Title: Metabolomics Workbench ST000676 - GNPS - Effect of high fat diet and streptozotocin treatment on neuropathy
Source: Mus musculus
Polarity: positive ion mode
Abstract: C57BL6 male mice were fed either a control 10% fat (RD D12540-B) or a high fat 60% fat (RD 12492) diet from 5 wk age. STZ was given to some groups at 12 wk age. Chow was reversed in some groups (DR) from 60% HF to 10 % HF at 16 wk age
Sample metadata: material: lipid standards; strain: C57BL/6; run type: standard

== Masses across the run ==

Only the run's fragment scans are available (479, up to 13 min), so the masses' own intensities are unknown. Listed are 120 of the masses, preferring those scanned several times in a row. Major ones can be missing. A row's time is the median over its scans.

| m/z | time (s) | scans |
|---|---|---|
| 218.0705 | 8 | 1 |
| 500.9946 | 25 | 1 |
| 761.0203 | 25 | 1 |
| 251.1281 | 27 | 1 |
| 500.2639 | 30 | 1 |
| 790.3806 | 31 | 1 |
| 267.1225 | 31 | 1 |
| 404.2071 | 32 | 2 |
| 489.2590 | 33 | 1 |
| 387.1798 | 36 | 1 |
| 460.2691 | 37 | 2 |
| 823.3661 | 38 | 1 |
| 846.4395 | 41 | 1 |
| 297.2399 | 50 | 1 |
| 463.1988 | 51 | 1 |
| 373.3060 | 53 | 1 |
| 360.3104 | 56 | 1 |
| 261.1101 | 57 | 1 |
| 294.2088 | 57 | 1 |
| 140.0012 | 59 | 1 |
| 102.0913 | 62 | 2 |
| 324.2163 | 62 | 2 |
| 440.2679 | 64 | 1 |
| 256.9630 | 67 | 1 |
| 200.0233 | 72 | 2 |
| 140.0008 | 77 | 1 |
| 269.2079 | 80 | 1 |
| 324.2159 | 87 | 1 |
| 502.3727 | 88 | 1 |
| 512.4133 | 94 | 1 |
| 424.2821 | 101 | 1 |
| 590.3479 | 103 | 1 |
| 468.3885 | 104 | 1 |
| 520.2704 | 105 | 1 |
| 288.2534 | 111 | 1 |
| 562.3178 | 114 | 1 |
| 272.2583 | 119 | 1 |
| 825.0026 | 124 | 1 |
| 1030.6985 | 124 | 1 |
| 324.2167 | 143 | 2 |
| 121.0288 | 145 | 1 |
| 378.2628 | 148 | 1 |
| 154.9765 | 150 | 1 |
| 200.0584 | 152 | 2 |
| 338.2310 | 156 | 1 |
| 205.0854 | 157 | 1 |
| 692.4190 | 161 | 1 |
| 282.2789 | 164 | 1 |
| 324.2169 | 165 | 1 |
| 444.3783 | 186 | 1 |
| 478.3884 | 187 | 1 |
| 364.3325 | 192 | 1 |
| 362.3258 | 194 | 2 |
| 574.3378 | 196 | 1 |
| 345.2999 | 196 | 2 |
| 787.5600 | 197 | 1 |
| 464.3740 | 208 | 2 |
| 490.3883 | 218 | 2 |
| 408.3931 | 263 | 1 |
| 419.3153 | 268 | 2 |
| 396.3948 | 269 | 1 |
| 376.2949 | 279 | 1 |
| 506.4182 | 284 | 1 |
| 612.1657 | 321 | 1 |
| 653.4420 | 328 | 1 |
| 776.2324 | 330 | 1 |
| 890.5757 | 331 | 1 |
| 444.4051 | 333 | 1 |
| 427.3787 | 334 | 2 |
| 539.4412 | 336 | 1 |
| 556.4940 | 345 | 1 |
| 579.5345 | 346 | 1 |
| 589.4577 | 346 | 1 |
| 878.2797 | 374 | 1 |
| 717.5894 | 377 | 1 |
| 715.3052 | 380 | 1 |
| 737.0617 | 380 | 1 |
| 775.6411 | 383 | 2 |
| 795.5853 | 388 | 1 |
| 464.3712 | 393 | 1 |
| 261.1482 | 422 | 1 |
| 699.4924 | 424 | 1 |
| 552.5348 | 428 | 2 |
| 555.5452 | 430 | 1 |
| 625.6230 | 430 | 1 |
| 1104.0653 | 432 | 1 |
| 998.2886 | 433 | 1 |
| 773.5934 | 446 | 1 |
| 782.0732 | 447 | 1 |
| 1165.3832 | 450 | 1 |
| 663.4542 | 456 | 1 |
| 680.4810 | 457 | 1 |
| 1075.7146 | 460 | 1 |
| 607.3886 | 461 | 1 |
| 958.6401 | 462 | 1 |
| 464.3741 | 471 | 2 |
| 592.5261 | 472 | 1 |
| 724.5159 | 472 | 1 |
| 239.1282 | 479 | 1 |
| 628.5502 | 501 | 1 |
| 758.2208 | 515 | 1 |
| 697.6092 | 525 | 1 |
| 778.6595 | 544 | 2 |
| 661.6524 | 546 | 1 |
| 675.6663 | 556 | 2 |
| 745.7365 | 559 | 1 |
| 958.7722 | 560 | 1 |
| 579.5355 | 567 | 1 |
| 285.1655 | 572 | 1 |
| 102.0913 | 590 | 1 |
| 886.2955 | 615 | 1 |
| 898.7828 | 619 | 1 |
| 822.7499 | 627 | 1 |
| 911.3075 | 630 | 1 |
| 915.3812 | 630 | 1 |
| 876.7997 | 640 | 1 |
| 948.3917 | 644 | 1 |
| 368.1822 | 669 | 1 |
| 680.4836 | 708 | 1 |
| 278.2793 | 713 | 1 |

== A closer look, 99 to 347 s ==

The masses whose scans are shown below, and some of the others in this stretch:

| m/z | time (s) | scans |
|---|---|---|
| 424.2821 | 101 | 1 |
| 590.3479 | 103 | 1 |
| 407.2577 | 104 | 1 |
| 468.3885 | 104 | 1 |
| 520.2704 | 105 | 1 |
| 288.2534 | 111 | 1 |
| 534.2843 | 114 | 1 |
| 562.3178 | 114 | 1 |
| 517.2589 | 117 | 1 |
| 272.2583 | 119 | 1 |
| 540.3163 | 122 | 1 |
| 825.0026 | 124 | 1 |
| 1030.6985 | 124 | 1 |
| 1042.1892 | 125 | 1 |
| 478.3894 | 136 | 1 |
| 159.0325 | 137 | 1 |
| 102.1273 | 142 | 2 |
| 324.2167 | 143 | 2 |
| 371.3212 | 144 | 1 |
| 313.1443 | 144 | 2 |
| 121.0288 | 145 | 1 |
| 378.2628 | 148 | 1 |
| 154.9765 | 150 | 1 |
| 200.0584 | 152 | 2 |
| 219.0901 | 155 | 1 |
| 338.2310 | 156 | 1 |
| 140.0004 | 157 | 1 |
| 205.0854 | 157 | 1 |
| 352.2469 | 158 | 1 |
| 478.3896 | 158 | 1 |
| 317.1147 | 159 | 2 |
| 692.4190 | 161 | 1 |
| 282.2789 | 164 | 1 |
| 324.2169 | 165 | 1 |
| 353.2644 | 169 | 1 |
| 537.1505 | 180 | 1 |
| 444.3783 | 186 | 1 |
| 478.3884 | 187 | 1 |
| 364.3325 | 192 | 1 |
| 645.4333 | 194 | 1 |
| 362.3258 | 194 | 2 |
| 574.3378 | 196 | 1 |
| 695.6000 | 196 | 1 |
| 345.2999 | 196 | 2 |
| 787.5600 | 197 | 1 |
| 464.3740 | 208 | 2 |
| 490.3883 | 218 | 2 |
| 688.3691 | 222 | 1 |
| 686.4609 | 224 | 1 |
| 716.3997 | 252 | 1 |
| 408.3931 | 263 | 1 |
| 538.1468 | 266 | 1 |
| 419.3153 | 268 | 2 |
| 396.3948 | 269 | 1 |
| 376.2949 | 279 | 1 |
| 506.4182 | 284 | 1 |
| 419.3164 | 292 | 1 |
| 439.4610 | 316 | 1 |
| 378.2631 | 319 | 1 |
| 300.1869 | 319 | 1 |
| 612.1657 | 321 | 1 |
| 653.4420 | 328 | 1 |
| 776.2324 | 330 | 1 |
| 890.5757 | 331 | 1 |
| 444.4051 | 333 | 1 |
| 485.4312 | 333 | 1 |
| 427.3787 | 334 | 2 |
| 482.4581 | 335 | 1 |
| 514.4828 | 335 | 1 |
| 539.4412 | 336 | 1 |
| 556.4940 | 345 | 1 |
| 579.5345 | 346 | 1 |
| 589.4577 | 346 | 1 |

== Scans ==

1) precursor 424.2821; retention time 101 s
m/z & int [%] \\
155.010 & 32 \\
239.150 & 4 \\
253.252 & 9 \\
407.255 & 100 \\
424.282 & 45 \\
Candidate ion formulas, none certain: C20H43NO6P+, score 0.82; C25H39NNaO3+, score 0.10. If C20H43NO6P+: fragments: 407.255 C20H40O6P+, 253.252 C17H33O+, 155.010 C3H8O5P+. Precursor loses NH3 to 407.255.

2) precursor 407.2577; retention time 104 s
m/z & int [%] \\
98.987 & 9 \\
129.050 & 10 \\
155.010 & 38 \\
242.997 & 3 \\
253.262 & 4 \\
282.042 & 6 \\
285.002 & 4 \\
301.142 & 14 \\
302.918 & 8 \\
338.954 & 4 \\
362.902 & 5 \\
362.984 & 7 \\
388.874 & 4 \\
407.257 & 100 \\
Best ion formula, uncertain: C20H40O6P+. This scan alone may not settle the call.

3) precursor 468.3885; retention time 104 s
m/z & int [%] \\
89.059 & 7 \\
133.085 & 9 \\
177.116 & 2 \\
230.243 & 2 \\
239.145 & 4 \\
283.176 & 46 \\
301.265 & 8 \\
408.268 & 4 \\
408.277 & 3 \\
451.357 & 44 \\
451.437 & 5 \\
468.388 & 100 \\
Tentatively Hexaethylene glycol monododecyl ether, CCCCCCCCCCCCOCCOCCOCCOCCOCCOCCO or a related isomer (C24H50O7, [M+NH4]+). (p = 0.64). Class: Organooxygen compounds. This scan alone may not settle the call.
Peaks: 283.176 C12H27O7+; 468.388 precursor

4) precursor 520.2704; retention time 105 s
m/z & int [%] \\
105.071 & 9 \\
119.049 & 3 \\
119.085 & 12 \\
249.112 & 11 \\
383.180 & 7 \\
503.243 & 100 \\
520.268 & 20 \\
Best ion formula, uncertain: C31H38NO6+. (p = 0.58).
Peaks: 105.071 C8H9+; 119.085 C9H11+; 249.112 C14H17O4+; 503.243 C31H35O6+; 520.268 precursor

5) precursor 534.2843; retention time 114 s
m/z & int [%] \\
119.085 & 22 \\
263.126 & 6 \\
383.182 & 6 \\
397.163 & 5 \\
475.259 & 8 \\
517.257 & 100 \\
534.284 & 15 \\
Precursor loses NH3 to 517.257. Low-mass fragments fit 119.085 C9H11+.

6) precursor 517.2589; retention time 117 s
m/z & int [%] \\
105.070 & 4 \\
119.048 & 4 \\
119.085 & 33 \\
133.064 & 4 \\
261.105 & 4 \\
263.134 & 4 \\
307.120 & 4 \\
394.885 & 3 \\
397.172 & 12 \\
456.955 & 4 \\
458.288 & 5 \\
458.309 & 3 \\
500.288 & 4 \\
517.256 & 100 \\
Low-mass fragments fit 119.085 C9H11+, 105.070 C8H9+.

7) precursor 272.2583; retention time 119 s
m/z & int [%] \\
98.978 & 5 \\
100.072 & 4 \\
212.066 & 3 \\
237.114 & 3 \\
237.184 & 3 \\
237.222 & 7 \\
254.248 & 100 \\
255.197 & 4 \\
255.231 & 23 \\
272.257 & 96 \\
Best ion formula, uncertain: C16H34NO2+. (p = 0.80).
Peaks: 237.222 C16H29O+; 254.248 C16H32NO+; 255.231 C16H31O2+; 272.257 precursor

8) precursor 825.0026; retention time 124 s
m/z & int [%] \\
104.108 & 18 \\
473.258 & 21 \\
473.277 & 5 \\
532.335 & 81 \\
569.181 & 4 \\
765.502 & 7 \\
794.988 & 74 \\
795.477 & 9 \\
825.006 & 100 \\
Precursor loses CH2O to 794.988. Low-mass fragments fit 104.108 C5H14NO+.

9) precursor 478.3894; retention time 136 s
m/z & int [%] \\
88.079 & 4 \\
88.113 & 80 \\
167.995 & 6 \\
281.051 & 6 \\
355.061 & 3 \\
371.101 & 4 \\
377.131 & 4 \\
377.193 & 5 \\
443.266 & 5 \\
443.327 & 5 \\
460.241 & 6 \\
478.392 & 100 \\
Best ion formula, uncertain: C29H52NO4+. This scan alone may not settle the call. (p = 0.82).
Peaks: 88.113 C5H14N+; 478.392 precursor

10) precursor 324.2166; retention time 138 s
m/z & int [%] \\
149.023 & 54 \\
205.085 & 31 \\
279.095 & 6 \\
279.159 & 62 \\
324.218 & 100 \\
Best ion formula, uncertain: C18H30NO4+. This scan alone may not settle the call. (p = 0.89).
Peaks: 149.023 C8H5O3+; 279.159 C16H23O4+; 324.218 precursor

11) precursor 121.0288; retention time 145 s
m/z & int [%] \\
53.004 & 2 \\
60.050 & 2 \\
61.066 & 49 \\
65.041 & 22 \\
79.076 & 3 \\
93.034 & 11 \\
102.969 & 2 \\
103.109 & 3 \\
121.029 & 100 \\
The ion is C7H5O2+.

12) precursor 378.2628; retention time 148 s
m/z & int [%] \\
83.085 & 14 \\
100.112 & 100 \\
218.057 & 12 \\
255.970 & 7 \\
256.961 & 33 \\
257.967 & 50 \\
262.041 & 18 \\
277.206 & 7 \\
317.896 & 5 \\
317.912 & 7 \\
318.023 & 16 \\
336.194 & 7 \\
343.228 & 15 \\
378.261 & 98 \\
Ion C22H36NO4+, likely [M+H]+ of C22H35NO4; structure open. (p = 0.81). Class: Benzene and substituted derivatives.
Peaks: 83.085 C6H11+; 100.112 C6H14N+; 343.228 C22H31O3+; 378.261 precursor
Candidates for C22H35NO4 [M+H]+, with the chance of each: 0.16 CCCCCCCCOC(=O)c1ccccc1C(=O)OCCN(CC)CC; 0.84 other

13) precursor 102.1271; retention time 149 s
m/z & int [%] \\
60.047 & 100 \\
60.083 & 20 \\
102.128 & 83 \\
Best ion formula, uncertain: C6H16N+.

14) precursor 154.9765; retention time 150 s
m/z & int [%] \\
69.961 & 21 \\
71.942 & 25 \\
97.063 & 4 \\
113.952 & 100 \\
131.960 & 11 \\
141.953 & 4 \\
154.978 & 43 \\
Reads as inorganic or metal-containing ion. (p = 0.80)

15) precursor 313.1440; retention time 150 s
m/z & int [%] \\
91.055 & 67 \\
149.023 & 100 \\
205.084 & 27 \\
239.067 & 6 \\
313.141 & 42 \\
[M+H]+ of C19H20O4; probably Benzyl butyl phthalate, CCCCOC(=O)c1ccccc1C(=O)OCc1ccccc1 or a near isomer. (p = 0.81). Class: Benzene and substituted derivatives.
Peaks: 91.055 C7H7+; 149.023 C8H5O3+; 205.084 C12H13O3+; 313.141 precursor
Candidates for C19H20O4 [M+H]+, with the chance of each: 0.45 Benzyl butyl phthalate, CCCCOC(=O)c1ccccc1C(=O)OCc1ccccc1; 0.55 other

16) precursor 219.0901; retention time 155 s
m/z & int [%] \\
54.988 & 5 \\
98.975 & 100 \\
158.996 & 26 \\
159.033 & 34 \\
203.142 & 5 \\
Reads as metal adduct ion. (p = 0.71)

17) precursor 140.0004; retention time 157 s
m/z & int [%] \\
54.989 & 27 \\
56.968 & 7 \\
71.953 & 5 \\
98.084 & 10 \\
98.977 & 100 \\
Reads as inorganic or metal-containing ion. (p = 0.80)

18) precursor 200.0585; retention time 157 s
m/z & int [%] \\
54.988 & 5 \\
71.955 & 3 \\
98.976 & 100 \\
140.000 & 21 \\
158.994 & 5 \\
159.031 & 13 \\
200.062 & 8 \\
Reads as calcium adduct ion (CaC7H14NO3+). (p = 0.58)

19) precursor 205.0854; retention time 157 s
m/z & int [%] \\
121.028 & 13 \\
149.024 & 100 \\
[M+H-H2O]+ of C12H14O4; probably Monobutyl phthalate, CCCCOC(=O)c1ccccc1C(=O)O or a near isomer. (p = 0.86). Class: Benzene and substituted derivatives.
Peaks: 121.028 C7H5O2+; 149.024 C8H5O3+
Candidates for C12H14O4 [M+H-H2O]+, with the chance of each: 0.41 Monobutyl phthalate, CCCCOC(=O)c1ccccc1C(=O)O; 0.59 other

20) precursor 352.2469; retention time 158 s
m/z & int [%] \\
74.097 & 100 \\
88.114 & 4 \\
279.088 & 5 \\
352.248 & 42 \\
Best ion formula, uncertain: C20H34NO4+. (p = 0.75).
Peaks: 74.097 C4H12N+; 352.248 precursor

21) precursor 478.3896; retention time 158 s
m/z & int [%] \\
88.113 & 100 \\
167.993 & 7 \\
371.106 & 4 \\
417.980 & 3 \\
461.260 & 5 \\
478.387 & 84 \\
Best ion formula, uncertain: C29H52NO4+. This scan alone may not settle the call. (p = 0.84).
Peaks: 88.113 C5H14N+; 478.387 precursor

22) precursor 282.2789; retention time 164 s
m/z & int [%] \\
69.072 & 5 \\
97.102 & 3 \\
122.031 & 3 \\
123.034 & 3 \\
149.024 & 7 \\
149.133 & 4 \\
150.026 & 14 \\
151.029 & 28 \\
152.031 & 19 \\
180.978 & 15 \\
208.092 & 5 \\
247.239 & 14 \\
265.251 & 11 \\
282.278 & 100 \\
The ion is C18H36NO+. This scan alone may not settle the call.

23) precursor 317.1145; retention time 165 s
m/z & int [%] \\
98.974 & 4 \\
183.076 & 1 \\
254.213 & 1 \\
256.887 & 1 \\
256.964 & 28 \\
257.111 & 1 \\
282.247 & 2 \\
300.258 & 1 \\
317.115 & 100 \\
Best ion formula, uncertain: C16H22KO4+. This ion alone may not settle the call.

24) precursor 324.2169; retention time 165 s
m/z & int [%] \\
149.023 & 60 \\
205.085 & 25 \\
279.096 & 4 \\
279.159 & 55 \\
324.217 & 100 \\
The ion is C18H30NO4+. This scan alone may not settle the call. (p = 0.92).
Peaks: 149.023 C8H5O3+; 279.159 C16H23O4+; 324.217 precursor

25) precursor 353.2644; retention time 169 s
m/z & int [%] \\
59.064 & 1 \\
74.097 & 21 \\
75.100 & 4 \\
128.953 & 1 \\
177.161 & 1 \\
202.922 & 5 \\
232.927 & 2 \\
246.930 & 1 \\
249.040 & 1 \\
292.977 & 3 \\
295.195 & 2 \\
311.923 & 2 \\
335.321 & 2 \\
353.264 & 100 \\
Best ion formula, uncertain: C19H38NaO4+. This ion alone may not settle the call.

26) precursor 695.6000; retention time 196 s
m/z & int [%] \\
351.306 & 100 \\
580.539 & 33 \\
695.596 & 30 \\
Candidate ion formulas, none certain: C46H79O4+, score 0.16.

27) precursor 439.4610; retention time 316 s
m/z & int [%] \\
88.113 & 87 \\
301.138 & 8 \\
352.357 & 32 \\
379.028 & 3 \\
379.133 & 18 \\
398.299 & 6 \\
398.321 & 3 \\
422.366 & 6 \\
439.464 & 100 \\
Best ion formula, uncertain: C28H59N2O+. (p = 0.70).
Peaks: 88.113 C5H14N+; 352.357 C23H46NO+; 439.464 precursor

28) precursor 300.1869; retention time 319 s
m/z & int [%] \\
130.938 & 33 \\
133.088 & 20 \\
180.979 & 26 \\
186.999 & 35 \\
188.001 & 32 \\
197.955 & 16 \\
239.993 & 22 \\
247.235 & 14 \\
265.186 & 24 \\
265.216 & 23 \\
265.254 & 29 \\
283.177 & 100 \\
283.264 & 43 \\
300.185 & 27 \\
Not annotated.

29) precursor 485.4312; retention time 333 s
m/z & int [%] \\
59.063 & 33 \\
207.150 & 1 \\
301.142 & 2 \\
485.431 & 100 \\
The ion is C28H57N2O4+. This ion alone may not settle the call.

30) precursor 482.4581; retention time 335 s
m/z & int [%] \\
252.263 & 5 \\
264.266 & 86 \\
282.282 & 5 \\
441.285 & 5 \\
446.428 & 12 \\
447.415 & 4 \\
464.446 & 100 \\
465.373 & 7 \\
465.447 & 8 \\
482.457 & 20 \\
Tentatively the lipid Cer 30:1;O2 (C30H59NO3, [M+H]+). This scan alone may not settle the call. (p = 0.57).
Peaks: 464.446 C30H58NO2+; 482.457 precursor

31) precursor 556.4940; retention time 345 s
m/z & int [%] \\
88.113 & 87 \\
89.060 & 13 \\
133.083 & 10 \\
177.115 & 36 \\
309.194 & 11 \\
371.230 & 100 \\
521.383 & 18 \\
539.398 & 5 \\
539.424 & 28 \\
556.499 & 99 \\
Low-mass fragments fit 89.060 C4H9O2+, 88.113 C5H14N+.

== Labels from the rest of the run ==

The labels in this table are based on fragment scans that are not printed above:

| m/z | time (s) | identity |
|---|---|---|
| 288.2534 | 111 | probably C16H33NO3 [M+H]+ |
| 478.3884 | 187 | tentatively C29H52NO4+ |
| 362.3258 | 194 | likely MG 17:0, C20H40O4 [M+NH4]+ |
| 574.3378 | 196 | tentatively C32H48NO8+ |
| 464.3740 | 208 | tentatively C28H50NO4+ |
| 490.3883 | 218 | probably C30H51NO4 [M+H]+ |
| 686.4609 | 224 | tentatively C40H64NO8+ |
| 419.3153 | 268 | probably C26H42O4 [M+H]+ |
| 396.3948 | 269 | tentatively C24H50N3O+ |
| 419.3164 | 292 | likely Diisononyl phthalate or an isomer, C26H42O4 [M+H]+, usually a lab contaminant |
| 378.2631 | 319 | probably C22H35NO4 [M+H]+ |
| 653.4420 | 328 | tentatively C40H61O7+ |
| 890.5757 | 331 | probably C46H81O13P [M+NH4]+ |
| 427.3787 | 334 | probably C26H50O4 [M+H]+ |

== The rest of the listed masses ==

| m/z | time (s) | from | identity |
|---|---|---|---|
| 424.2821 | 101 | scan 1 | unknown |
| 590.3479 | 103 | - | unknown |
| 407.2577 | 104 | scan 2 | tentatively C20H40O6P+ |
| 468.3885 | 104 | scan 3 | tentatively Hexaethylene glycol monododecyl ether or an isomer, C24H50O7 [M+NH4]+, usually a lab contaminant |
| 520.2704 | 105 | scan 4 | tentatively C31H38NO6+ |
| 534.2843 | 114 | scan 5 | unknown |
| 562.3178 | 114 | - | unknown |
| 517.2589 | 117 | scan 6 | unknown |
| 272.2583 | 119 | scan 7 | tentatively C16H34NO2+ |
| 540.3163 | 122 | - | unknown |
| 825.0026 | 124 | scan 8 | unknown |
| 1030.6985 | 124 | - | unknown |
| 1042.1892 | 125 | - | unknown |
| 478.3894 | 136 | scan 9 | tentatively C29H52NO4+ |
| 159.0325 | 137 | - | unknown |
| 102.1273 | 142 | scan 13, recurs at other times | tentatively C6H16N+ (perhaps background, or a peak's tail) |
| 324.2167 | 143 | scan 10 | tentatively C18H30NO4+ |
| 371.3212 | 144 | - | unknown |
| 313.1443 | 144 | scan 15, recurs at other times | likely Benzyl butyl phthalate or an isomer, C19H20O4 [M+H]+, usually a lab contaminant (perhaps background, or a peak's tail) |
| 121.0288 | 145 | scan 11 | probably C7H5O2+ |
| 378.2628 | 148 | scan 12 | probably C22H35NO4 [M+H]+ |
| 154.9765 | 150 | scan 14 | probably an inorganic or metal-containing ion |
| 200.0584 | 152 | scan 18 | probably a calcium adduct ion |
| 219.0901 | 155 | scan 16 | probably a metal adduct ion |
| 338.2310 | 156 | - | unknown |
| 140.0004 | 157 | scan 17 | probably an inorganic or metal-containing ion |
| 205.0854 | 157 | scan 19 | likely Monobutyl phthalate or an isomer, C12H14O4 [M+H-H2O]+, usually a lab contaminant |
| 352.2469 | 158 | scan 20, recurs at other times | tentatively C20H34NO4+ (perhaps background, or a peak's tail) |
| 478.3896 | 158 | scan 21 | tentatively C29H52NO4+ |
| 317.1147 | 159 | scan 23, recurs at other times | tentatively C16H22KO4+ (perhaps background, or a peak's tail) |
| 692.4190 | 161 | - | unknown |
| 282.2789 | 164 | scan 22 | probably C18H36NO+ |
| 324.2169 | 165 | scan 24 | probably C18H30NO4+ |
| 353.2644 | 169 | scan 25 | tentatively C19H38NaO4+ |
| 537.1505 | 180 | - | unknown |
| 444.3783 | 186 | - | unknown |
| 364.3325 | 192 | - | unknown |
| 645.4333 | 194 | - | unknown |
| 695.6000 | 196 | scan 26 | unknown |
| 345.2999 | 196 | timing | probably [M+H]+ of the molecule that gives 362.3258 (likely MG 17:0) |
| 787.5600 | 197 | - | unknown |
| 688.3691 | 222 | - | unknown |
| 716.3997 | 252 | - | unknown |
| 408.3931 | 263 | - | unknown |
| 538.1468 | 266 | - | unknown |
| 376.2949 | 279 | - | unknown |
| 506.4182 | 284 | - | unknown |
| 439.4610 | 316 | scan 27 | tentatively C28H59N2O+ |
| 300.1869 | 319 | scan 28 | unknown |
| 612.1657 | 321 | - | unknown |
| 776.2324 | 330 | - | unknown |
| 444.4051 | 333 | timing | probably [M+NH4]+ of the molecule that gives 427.3787 (C26H50O4) |
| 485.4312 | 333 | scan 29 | probably C28H57N2O4+ |
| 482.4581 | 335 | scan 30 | tentatively Cer 30:1;O2, C30H59NO3 [M+H]+ |
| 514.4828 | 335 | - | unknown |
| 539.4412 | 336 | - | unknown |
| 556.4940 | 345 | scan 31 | unknown |
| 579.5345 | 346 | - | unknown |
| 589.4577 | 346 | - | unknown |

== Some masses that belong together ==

- At 194 s, 2 masses probably come from one molecule, likely MG 17:0 (C20H40O4): 362.3258 [M+NH4]+ and 345.2999 [M+H]+.
- At 334 s, 2 masses probably come from one molecule, C26H50O4: 427.3787 [M+H]+ and 444.4051 [M+NH4]+.